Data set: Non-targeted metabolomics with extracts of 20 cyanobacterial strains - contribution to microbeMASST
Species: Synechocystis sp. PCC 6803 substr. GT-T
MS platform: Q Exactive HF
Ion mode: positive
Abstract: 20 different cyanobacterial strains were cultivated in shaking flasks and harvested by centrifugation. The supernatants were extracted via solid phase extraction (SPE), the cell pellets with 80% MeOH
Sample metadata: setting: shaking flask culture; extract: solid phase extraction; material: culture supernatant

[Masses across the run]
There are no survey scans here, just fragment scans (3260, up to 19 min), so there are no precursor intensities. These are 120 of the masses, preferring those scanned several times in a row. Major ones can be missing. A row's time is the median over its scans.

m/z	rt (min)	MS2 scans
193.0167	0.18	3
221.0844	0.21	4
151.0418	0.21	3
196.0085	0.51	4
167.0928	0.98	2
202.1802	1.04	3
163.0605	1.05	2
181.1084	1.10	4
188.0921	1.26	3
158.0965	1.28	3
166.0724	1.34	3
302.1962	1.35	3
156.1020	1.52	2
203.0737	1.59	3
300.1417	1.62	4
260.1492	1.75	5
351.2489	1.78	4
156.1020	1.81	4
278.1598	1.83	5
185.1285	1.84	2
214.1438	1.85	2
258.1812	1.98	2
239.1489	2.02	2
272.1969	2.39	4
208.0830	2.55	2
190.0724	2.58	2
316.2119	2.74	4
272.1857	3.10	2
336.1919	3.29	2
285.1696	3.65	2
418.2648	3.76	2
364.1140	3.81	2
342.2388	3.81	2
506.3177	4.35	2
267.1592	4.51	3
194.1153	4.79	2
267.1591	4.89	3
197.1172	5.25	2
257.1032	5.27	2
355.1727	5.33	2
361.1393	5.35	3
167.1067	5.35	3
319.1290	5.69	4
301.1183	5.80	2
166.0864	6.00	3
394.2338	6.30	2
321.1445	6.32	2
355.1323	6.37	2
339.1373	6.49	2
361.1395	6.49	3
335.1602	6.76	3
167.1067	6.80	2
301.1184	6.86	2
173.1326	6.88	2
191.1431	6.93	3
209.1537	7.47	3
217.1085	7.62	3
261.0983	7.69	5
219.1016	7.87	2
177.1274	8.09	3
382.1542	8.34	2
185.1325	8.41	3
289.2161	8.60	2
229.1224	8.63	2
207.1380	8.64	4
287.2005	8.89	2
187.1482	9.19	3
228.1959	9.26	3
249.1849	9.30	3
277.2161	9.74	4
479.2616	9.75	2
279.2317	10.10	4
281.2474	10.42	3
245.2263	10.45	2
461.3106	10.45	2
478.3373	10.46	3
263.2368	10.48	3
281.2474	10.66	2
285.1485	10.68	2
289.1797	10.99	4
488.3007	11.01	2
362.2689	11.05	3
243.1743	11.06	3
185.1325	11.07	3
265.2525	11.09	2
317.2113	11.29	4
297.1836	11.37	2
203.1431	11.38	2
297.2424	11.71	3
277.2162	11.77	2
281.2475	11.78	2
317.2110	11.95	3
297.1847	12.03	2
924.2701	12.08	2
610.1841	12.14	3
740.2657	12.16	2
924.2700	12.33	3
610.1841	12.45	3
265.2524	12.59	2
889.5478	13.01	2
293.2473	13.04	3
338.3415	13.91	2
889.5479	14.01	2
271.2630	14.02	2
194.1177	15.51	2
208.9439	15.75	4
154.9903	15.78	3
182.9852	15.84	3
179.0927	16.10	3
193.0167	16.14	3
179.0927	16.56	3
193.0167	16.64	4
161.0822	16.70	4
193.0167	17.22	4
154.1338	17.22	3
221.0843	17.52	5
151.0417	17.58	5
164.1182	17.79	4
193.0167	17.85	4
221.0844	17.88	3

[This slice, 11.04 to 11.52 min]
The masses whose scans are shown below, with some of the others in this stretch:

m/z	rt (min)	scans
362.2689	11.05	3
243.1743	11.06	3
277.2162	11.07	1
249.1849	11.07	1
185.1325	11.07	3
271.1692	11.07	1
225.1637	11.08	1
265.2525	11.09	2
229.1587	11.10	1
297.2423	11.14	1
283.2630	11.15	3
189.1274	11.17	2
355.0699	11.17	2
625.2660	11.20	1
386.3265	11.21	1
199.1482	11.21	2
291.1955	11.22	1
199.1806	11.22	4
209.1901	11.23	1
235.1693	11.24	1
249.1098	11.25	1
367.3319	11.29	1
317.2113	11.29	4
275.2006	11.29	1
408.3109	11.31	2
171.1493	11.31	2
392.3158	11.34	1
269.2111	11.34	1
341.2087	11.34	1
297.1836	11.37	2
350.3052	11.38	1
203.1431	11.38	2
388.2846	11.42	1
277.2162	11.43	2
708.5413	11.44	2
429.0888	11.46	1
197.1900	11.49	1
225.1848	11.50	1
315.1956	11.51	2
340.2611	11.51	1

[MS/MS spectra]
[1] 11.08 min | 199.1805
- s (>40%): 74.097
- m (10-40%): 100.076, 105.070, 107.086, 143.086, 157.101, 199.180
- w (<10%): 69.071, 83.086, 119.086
Ion C11H23N2O+, likely [M+H]+ of C11H22N2O; structure open. Estimated probability 0.92. Class: Organic carbonic acids and derivatives.
Peak formulas, by exact mass:
  199.180 = precursor
  107.086 = C8H11+
  105.070 = C8H9+
  100.076 = C5H10NO+ (C6H13N lost)
  83.086 = C6H11+ (C5H12N2O lost)
  74.097 = C4H12N+ (C7H11NO lost)
  69.071 = C5H9+ (C6H14N2O lost)
Ranked candidates for C11H22N2O [M+H]+:
  3-cyclohexyl-1,1-diethylurea, CCN(CC)C(=O)NC1CCCCC1 (0.26)
  not listed (0.74)

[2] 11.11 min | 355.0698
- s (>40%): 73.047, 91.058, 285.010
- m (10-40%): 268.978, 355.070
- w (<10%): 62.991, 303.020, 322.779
Reads as siloxane background ion. Estimated probability 0.95.

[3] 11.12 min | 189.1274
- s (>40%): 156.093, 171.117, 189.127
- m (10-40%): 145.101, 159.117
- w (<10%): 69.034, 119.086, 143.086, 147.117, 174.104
Ion formula C13H17O+; adduct and structure open. Estimated probability 1.00.
Peak formulas, by exact mass:
  189.127 = precursor
  171.117 = C13H15+ (H2O lost)
  159.117 = C12H15+ (CH2O lost)
  156.093 = C12H12+•
  147.117 = C11H15+ (C2H2O lost)
  145.101 = C11H13+ (C2H4O lost)
  143.086 = C11H11+ (C2H6O lost)
  119.086 = C9H11+ (C4H6O lost)
  69.034 = C4H5O+ (C9H12 lost)

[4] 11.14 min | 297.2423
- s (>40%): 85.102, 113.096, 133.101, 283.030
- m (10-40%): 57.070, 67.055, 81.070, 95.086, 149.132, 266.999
Ion formula C18H33O3+; adduct and structure open. Estimated probability 1.00.
Peak formulas, by exact mass:
  149.132 = C11H17+ (C7H16O3 lost)
  133.101 = C10H13+
  113.096 = C7H13O+ (C11H20O2 lost)
  95.086 = C7H11+
  85.102 = C6H13+
  81.070 = C6H9+
  67.055 = C5H7+
  57.070 = C4H9+

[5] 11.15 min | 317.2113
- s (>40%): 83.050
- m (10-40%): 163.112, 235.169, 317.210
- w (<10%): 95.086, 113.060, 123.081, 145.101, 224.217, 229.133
Ion formula C20H29O3+; adduct and structure open. Estimated probability 1.00.
Peak formulas, by exact mass:
  317.210 = precursor
  163.112 = C11H15O+ (C9H14O2 lost)
  123.081 = C8H11O+ (C12H18O2 lost)
  113.060 = C6H9O2+
  95.086 = C7H11+
  83.050 = C5H7O+

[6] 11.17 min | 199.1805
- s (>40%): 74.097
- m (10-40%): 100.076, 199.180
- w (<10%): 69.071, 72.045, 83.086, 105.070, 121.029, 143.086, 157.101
Ion C11H23N2O+, likely [M+H]+ of C11H22N2O; structure open. Estimated probability 0.94. Class: Organic carbonic acids and derivatives.
Peak formulas, by exact mass:
  199.180 = precursor
  105.070 = C8H9+
  100.076 = C5H10NO+ (C6H13N lost)
  83.086 = C6H11+ (C5H12N2O lost)
  74.097 = C4H12N+ (C7H11NO lost)
  72.045 = C3H6NO+ (C8H17N lost)
  69.071 = C5H9+ (C6H14N2O lost)
Ranked candidates for C11H22N2O [M+H]+:
  3-cyclohexyl-1,1-diethylurea, CCN(CC)C(=O)NC1CCCCC1 (0.20)
  not listed (0.80)

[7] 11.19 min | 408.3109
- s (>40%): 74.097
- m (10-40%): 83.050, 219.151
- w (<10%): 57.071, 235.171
Ion formula C24H42NO4+; adduct and structure open. Estimated probability 1.00.
Peak formulas, by exact mass:
  235.171 = C15H23O2+ (C9H19NO2 lost)
  83.050 = C5H7O+
  74.097 = C4H12N+
  57.071 = C4H9+
Ranked candidates for C24H38O4 [M+NH4]+:
  Diisooctyl phthalate, CC(C)CCCCCOC(=O)c1ccccc1C(=O)OCCCCCC(C)C (0.06)
  Bis(2-ethylhexyl) terephthalate, CCCCC(CC)COC(=O)c1ccc(C(=O)OCC(CC)CCCC)cc1 (0.04)
  not listed (0.90)

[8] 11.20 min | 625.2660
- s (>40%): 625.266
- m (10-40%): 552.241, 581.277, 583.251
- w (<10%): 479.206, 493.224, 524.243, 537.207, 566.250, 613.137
Ion C35H37N4O7+, likely [M+H]+ of C35H36N4O7; structure open. Estimated probability 0.78. Class: Tetrapyrroles and derivatives. This scan alone may not settle the call.
Peak formulas, by exact mass:
  625.266 = precursor
  581.277 = C34H37N4O5+ (CO2 lost)
  552.241 = C34H34NO6+ (CH3N3O lost)
  537.207 = C35H27N3O3+•
  524.243 = C31H32N4O4+•
  479.206 = C26H29N3O6+•

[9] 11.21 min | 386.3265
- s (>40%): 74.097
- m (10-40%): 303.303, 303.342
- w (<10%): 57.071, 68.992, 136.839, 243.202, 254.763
Tentative composition C22H44NO4+. This ion alone may not settle the call. Estimated probability 0.53.
Peak formulas, by exact mass:
  74.097 = C4H12N+
  57.071 = C4H9+

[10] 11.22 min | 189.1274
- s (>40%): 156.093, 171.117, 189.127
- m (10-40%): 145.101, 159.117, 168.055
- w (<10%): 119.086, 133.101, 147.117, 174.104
Ion formula C13H17O+; adduct and structure open. Estimated probability 1.00.
Peak formulas, by exact mass:
  189.127 = precursor
  171.117 = C13H15+ (H2O lost)
  159.117 = C12H15+ (CH2O lost)
  156.093 = C12H12+•
  147.117 = C11H15+ (C2H2O lost)
  145.101 = C11H13+ (C2H4O lost)
  133.101 = C10H13+ (C3H4O lost)
  119.086 = C9H11+ (C4H6O lost)

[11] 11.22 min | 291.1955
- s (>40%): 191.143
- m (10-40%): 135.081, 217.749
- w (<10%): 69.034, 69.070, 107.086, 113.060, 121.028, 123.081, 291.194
Ion formula C18H27O3+; adduct and structure open. Estimated probability 0.99.
Peak formulas, by exact mass:
  291.194 = precursor
  191.143 = C13H19O+ (C5H8O2 lost)
  135.081 = C9H11O+ (C9H16O2 lost)
  123.081 = C8H11O+ (C10H16O2 lost)
  121.028 = C7H5O2+ (C11H22O lost)
  107.086 = C8H11+ (C10H16O3 lost)
  69.070 = C5H9+
  69.034 = C4H5O+

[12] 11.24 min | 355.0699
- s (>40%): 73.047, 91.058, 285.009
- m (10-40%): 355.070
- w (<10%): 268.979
Reads as siloxane background ion. Estimated probability 0.95.

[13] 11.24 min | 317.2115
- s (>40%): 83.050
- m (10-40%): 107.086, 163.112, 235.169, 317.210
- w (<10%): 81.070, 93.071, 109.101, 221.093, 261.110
Ion formula C20H29O3+; adduct and structure open. Estimated probability 1.00.
Peak formulas, by exact mass:
  317.210 = precursor
  163.112 = C11H15O+ (C9H14O2 lost)
  109.101 = C8H13+
  107.086 = C8H11+
  93.071 = C7H9+
  83.050 = C5H7O+
  81.070 = C6H9+

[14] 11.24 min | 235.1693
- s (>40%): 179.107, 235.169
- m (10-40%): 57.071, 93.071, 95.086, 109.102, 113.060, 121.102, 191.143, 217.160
Ion formula C15H23O2+; adduct and structure open. Estimated probability 1.00.
Peak formulas, by exact mass:
  235.169 = precursor
  217.160 = C15H21O+ (H2O lost)
  191.143 = C13H19O+ (C2H4O lost)
  179.107 = C11H15O2+ (C4H8 lost)
  121.102 = C9H13+ (C6H10O2 lost)
  113.060 = C6H9O2+ (C9H14 lost)
  109.102 = C8H13+ (C7H10O2 lost)
  95.086 = C7H11+ (C8H12O2 lost)
  93.071 = C7H9+ (C8H14O2 lost)
  57.071 = C4H9+ (C11H14O2 lost)
Ranked candidates for C15H22O2 [M+H]+:
  Valerenic acid, CC(=CC1CCC(C)C2CCC(C)=C12)C(=O)O (0.20)
  3,7,11-trimethyldodeca-2,4,6,10-tetraenoic acid, CC(C)=CCCC(C)=CC=CC(C)=CC(=O)O (0.06)
  not listed (0.74)

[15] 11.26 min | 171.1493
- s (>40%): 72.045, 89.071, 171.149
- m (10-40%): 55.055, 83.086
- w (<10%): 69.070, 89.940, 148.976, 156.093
Ion C9H19N2O+, likely [M+H]+ of C9H18N2O; structure open. Estimated probability 0.90.
Peak formulas, by exact mass:
  171.149 = precursor
  89.071 = C3H9N2O+ (C6H10 lost)
  83.086 = C6H11+ (C3H8N2O lost)
  72.045 = C3H6NO+ (C6H13N lost)
  55.055 = C4H7+ (C5H12N2O lost)
Ranked candidates for C9H18N2O [M+H]+:
  3-Cyclohexyl-1,1-dimethylurea, CN(C)C(=O)NC1CCCCC1 (0.28)
  not listed (0.72)

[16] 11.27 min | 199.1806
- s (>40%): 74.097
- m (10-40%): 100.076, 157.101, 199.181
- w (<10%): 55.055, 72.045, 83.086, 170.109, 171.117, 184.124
Tentatively 3-cyclohexyl-1,1-diethylurea, CCN(CC)C(=O)NC1CCCCC1 or a related isomer (C11H22N2O, [M+H]+). Estimated probability 0.50. Class: Organic carbonic acids and derivatives.
Peak formulas, by exact mass:
  199.181 = precursor
  100.076 = C5H10NO+ (C6H13N lost)
  83.086 = C6H11+ (C5H12N2O lost)
  74.097 = C4H12N+ (C7H11NO lost)
  72.045 = C3H6NO+ (C8H17N lost)
Ranked candidates for C11H22N2O [M+H]+:
  3-cyclohexyl-1,1-diethylurea, CCN(CC)C(=O)NC1CCCCC1 (0.27)
  not listed (0.73)

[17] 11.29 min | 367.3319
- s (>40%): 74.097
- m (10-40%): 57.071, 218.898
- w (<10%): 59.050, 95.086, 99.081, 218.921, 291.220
Tentative composition C22H43N2O2+. Estimated probability 0.74.
Peak formulas, by exact mass:
  99.081 = C6H11O+
  95.086 = C7H11+
  74.097 = C4H12N+
  59.050 = C3H7O+
  57.071 = C4H9+
Ranked candidates for C22H42N2O2 [M+H]+:
  CCCCNC1CCC(CC2CCC(NCCC(=O)OCC)CC2)CC1 (0.10)
  CCCCCCC1(C(N)=O)CCCCC1C(=O)N(CC(C)C)CC(C)C (0.04)
  N',N'-diethyloctadec-9-enediamide, CCN(CC)C(=O)CCCCCCCC=CCCCCCCCC(N)=O (0.03)
  not listed (0.83)

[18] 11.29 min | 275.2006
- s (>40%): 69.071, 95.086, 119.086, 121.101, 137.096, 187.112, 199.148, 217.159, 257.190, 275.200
Ion formula C18H27O2+; adduct and structure open. Estimated probability 1.00.
Peak formulas, by exact mass:
  275.200 = precursor
  257.190 = C18H25O+ (H2O lost)
  217.159 = C15H21O+ (C3H6O lost)
  199.148 = C15H19+ (C3H8O2 lost)
  187.112 = C13H15O+ (C5H12O lost)
  137.096 = C9H13O+ (C9H14O lost)
  121.101 = C9H13+ (C9H14O2 lost)
  119.086 = C9H11+ (C9H16O2 lost)
  95.086 = C7H11+ (C11H16O2 lost)
  69.071 = C5H9+

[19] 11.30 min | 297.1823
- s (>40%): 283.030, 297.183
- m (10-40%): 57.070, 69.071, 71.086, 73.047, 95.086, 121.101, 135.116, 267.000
Low-mass fragments fit 121.101 C9H13+, 95.086 C7H11+, 69.071 C5H9+, 57.070 C4H9+.

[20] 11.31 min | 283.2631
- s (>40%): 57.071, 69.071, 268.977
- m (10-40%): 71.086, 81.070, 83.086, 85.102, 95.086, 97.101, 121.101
Ion formula C18H35O2+; adduct and structure open. Estimated probability 1.00. Class: Fatty Acyls.
Peak formulas, by exact mass:
  121.101 = C9H13+
  97.101 = C7H13+ (C11H22O2 lost)
  95.086 = C7H11+ (C11H24O2 lost)
  85.102 = C6H13+ (C12H22O2 lost)
  83.086 = C6H11+
  81.070 = C6H9+
  71.086 = C5H11+
  69.071 = C5H9+
  57.071 = C4H9+

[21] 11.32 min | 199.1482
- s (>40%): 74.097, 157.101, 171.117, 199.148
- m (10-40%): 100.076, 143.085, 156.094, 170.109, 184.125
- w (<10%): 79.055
Ion formula C15H19+; adduct and structure open. Estimated probability 1.00.
Peak formulas, by exact mass:
  199.148 = precursor
  184.125 = C14H16+•
  171.117 = C13H15+ (C2H4 lost)
  170.109 = C13H14+•
  157.101 = C12H13+ (C3H6 lost)
  156.094 = C12H12+•
  143.085 = C11H11+ (C4H8 lost)
  79.055 = C6H7+ (C9H12 lost)

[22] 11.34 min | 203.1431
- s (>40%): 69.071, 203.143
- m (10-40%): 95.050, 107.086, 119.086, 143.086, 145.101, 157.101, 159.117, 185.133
Ion formula C14H19O+; adduct and structure open. Estimated probability 1.00.
Peak formulas, by exact mass:
  203.143 = precursor
  185.133 = C14H17+ (H2O lost)
  159.117 = C12H15+ (C2H4O lost)
  157.101 = C12H13+ (C2H6O lost)
  145.101 = C11H13+ (C3H6O lost)
  143.086 = C11H11+ (C3H8O lost)
  119.086 = C9H11+ (C5H8O lost)
  107.086 = C8H11+ (C6H8O lost)
  95.050 = C6H7O+ (C8H12 lost)
  69.071 = C5H9+ (C9H10O lost)

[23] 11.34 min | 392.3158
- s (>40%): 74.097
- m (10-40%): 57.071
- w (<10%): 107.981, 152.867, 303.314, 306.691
Tentative composition C24H42NO3+. Estimated probability 0.58.
Peak formulas, by exact mass:
  74.097 = C4H12N+
  57.071 = C4H9+

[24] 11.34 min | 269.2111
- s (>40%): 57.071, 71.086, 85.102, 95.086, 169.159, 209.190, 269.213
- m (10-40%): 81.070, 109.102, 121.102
Ion formula C16H29O3+; adduct and structure open. Estimated probability 1.00.
Peak formulas, by exact mass:
  269.213 = precursor
  209.190 = C14H25O+ (C2H4O2 lost)
  169.159 = C11H21O+ (C5H8O2 lost)
  121.102 = C9H13+ (C7H16O3 lost)
  109.102 = C8H13+ (C8H16O3 lost)
  95.086 = C7H11+ (C9H18O3 lost)
  85.102 = C6H13+ (C10H16O3 lost)
  81.070 = C6H9+ (C10H20O3 lost)
  71.086 = C5H11+ (C11H18O3 lost)
  57.071 = C4H9+

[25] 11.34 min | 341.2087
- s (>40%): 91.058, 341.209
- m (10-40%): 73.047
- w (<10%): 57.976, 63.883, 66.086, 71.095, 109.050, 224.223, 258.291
Tentative composition C18H25N6O+. This scan alone may not settle the call.

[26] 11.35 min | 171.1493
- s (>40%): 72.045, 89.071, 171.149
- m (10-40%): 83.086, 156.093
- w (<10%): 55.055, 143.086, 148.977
Ion C9H19N2O+, likely [M+H]+ of C9H18N2O; structure open. Estimated probability 0.90.
Peak formulas, by exact mass:
  171.149 = precursor
  89.071 = C3H9N2O+ (C6H10 lost)
  83.086 = C6H11+ (C3H8N2O lost)
  72.045 = C3H6NO+ (C6H13N lost)
  55.055 = C4H7+ (C5H12N2O lost)
Ranked candidates for C9H18N2O [M+H]+:
  3-Cyclohexyl-1,1-dimethylurea, CN(C)C(=O)NC1CCCCC1 (0.28)
  not listed (0.72)

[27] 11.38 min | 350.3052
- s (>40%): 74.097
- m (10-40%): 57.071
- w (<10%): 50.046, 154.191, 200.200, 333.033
Ion formula C22H40NO2+; adduct and structure open. Estimated probability 0.98.
Peak formulas, by exact mass:
  74.097 = C4H12N+
  57.071 = C4H9+

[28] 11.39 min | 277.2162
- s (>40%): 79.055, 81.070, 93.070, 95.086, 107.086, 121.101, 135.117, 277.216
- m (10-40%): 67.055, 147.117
Ion formula C18H29O2+; adduct and structure open. Estimated probability 1.00.
Peak formulas, by exact mass:
  277.216 = precursor
  147.117 = C11H15+ (C7H14O2 lost)
  135.117 = C10H15+ (C8H14O2 lost)
  121.101 = C9H13+ (C9H16O2 lost)
  107.086 = C8H11+ (C10H18O2 lost)
  95.086 = C7H11+ (C11H18O2 lost)
  93.070 = C7H9+ (C11H20O2 lost)
  81.070 = C6H9+ (C12H20O2 lost)
  79.055 = C6H7+ (C12H22O2 lost)
  67.055 = C5H7+

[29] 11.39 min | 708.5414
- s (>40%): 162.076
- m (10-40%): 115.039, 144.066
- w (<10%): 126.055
Ion C41H74NO8+, likely [M+H]+ of C41H73NO8; structure open. Estimated probability 0.99. Class: Prenol lipids.
Peak formulas, by exact mass:
  162.076 = C6H12NO4+
  144.066 = C6H10NO3+
  115.039 = C5H7O3+
Ranked candidates for C41H73NO8 [M+H]+:
  CC(CCC(O)C(O)C(O)COC1OC(CN)C(O)C(O)C1O)C1CCC2(C)C1CCC1(C)C2CCC2C3(C)CCCC(C)(C)C3CCC21C (0.12)
  Bacteriohopanetetrol glucosamine, CC(CCC(O)C(O)C(O)COC1OC(CO)C(O)C(O)C1N)C1CCC2(C)C1CCC1(C)C2CCC2C3(C)CCCC(C)(C)C3CCC21C (0.09)
  Bacteriohopanetetrol carbapseudopentose ether, CC(CCC(O)C(O)C(O)COC1C(N)C(O)C(O)C1(O)CO)C1CCC2(C)C1CCC1(C)C2CCC2C3(C)CCCC(C)(C)C3CCC21C (0.05)
  not listed (0.74)

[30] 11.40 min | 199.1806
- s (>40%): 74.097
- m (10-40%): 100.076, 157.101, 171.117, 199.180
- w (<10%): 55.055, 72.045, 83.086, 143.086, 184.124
Tentatively 3-cyclohexyl-1,1-diethylurea, CCN(CC)C(=O)NC1CCCCC1 or a related isomer (C11H22N2O, [M+H]+). Estimated probability 0.50. Class: Organic carbonic acids and derivatives.
Peak formulas, by exact mass:
  199.180 = precursor
  100.076 = C5H10NO+ (C6H13N lost)
  83.086 = C6H11+ (C5H12N2O lost)
  74.097 = C4H12N+ (C7H11NO lost)
  72.045 = C3H6NO+ (C8H17N lost)
  55.055 = C4H7+ (C7H16N2O lost)
Ranked candidates for C11H22N2O [M+H]+:
  3-cyclohexyl-1,1-diethylurea, CCN(CC)C(=O)NC1CCCCC1 (0.27)
  not listed (0.73)

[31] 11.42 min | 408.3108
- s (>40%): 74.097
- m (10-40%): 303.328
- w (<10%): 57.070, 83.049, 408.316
Tentative composition C24H42NO4+. Estimated probability 0.68.
Peak formulas, by exact mass:
  408.316 = precursor
  83.049 = C5H7O+
  74.097 = C4H12N+
  57.070 = C4H9+

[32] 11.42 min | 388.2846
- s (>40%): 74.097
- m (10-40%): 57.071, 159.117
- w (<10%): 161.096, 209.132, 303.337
Ion C24H38NO3+, likely [M+H]+ of C24H37NO3; structure open. Estimated probability 0.71.
Peak formulas, by exact mass:
  161.096 = C11H13O+
  159.117 = C12H15+
  74.097 = C4H12N+
  57.071 = C4H9+
Ranked candidates for C24H37NO3 [M+H]+:
  CC(C)(C)NC(=O)C1CCC2C3CCC4=C(O)C(=O)CCC4(C)C3CCC12C (0.21)
  not listed (0.79)

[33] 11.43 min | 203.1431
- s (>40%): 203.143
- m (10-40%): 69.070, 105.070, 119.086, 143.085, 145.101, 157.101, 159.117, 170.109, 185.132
Ion formula C14H19O+; adduct and structure open. Estimated probability 1.00.
Peak formulas, by exact mass:
  203.143 = precursor
  185.132 = C14H17+ (H2O lost)
  170.109 = C13H14+•
  159.117 = C12H15+ (C2H4O lost)
  157.101 = C12H13+ (C2H6O lost)
  145.101 = C11H13+ (C3H6O lost)
  143.085 = C11H11+ (C3H8O lost)
  119.086 = C9H11+ (C5H8O lost)
  105.070 = C8H9+ (C6H10O lost)
  69.070 = C5H9+ (C9H10O lost)

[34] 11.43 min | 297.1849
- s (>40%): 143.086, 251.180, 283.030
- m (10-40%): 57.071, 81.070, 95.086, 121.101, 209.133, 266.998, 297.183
Ion formula C20H25O2+; adduct and structure open. Estimated probability 0.99.
Peak formulas, by exact mass:
  297.183 = precursor
  251.180 = C19H23+ (CH2O2 lost)
  209.133 = C16H17+ (C4H8O2 lost)
  143.086 = C11H11+ (C9H14O2 lost)
  121.101 = C9H13+ (C11H12O2 lost)
  95.086 = C7H11+
  81.070 = C6H9+
  57.071 = C4H9+

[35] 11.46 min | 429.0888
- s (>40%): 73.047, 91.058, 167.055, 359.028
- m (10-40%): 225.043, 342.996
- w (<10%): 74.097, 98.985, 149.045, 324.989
Reads as siloxane background ion. Estimated probability 0.95.

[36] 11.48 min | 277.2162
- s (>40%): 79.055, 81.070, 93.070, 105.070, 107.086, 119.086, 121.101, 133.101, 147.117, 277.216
Ion formula C18H29O2+; adduct and structure open. Estimated probability 1.00.
Peak formulas, by exact mass:
  277.216 = precursor
  147.117 = C11H15+ (C7H14O2 lost)
  133.101 = C10H13+ (C8H16O2 lost)
  121.101 = C9H13+ (C9H16O2 lost)
  119.086 = C9H11+ (C9H18O2 lost)
  107.086 = C8H11+ (C10H18O2 lost)
  105.070 = C8H9+ (C10H20O2 lost)
  93.070 = C7H9+ (C11H20O2 lost)
  81.070 = C6H9+ (C12H20O2 lost)
  79.055 = C6H7+ (C12H22O2 lost)

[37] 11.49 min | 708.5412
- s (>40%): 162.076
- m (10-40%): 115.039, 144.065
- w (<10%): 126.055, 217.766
Ion C41H74NO8+, likely [M+H]+ of C41H73NO8; structure open. Estimated probability 0.99. Class: Prenol lipids.
Peak formulas, by exact mass:
  162.076 = C6H12NO4+
  144.065 = C6H10NO3+
  115.039 = C5H7O3+
Ranked candidates for C41H73NO8 [M+H]+:
  CC(CCC(O)C(O)C(O)COC1OC(CN)C(O)C(O)C1O)C1CCC2(C)C1CCC1(C)C2CCC2C3(C)CCCC(C)(C)C3CCC21C (0.12)
  Bacteriohopanetetrol glucosamine, CC(CCC(O)C(O)C(O)COC1OC(CO)C(O)C(O)C1N)C1CCC2(C)C1CCC1(C)C2CCC2C3(C)CCCC(C)(C)C3CCC21C (0.09)
  Bacteriohopanetetrol carbapseudopentose ether, CC(CCC(O)C(O)C(O)COC1C(N)C(O)C(O)C1(O)CO)C1CCC2(C)C1CCC1(C)C2CCC2C3(C)CCCC(C)(C)C3CCC21C (0.05)
  not listed (0.74)

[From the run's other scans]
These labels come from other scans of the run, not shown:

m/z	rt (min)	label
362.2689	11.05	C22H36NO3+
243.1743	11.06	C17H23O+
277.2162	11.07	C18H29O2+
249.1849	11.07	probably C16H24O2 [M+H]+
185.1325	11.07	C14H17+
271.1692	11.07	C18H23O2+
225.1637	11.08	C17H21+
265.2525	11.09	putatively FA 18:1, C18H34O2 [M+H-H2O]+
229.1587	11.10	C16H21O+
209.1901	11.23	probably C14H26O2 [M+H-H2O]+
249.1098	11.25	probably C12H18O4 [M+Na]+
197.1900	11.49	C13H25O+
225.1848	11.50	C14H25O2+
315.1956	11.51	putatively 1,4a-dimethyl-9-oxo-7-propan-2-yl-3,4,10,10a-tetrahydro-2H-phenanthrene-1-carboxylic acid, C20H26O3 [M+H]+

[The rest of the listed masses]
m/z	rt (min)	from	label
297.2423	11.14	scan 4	C18H33O3+
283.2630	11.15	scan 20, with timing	probably [M+H]+ of the molecule that gives 265.2525 (putatively FA 18:1)
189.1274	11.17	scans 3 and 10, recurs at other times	C13H17O+ (perhaps background, or a peak's tail)
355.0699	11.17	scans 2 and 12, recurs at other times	probably a siloxane background ion (perhaps background, or a peak's tail)
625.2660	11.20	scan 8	probably C35H36N4O7 [M+H]+
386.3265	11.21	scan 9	tentatively C22H44NO4+
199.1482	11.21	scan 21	C15H19+
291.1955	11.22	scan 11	C18H27O3+
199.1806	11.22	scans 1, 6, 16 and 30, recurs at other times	tentatively 3-cyclohexyl-1,1-diethylurea or an isomer, C11H22N2O [M+H]+ (perhaps background, or a peak's tail)
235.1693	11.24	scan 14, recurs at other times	C15H23O2+ (perhaps background, or a peak's tail)
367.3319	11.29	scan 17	tentatively C22H43N2O2+
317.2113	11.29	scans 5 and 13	C20H29O3+
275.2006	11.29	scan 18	C18H27O2+
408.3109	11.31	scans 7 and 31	C24H42NO4+
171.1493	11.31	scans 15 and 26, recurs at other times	probably C9H18N2O [M+H]+ (perhaps background, or a peak's tail)
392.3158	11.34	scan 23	tentatively C24H42NO3+
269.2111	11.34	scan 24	C16H29O3+
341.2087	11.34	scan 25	tentatively C18H25N6O+
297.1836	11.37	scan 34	C20H25O2+
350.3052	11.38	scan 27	C22H40NO2+
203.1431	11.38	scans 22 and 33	C14H19O+
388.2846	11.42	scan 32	probably C24H37NO3 [M+H]+
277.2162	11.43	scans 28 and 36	C18H29O2+
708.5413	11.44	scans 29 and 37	probably C41H73NO8 [M+H]+
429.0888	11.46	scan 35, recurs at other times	probably a siloxane background ion (perhaps background, or a peak's tail)
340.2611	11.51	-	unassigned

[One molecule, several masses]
- At 11.09 min, 2 masses probably come from one molecule, putatively FA 18:1 (C18H34O2): 265.2525 [M+H-H2O]+ and 283.2630 [M+H]+.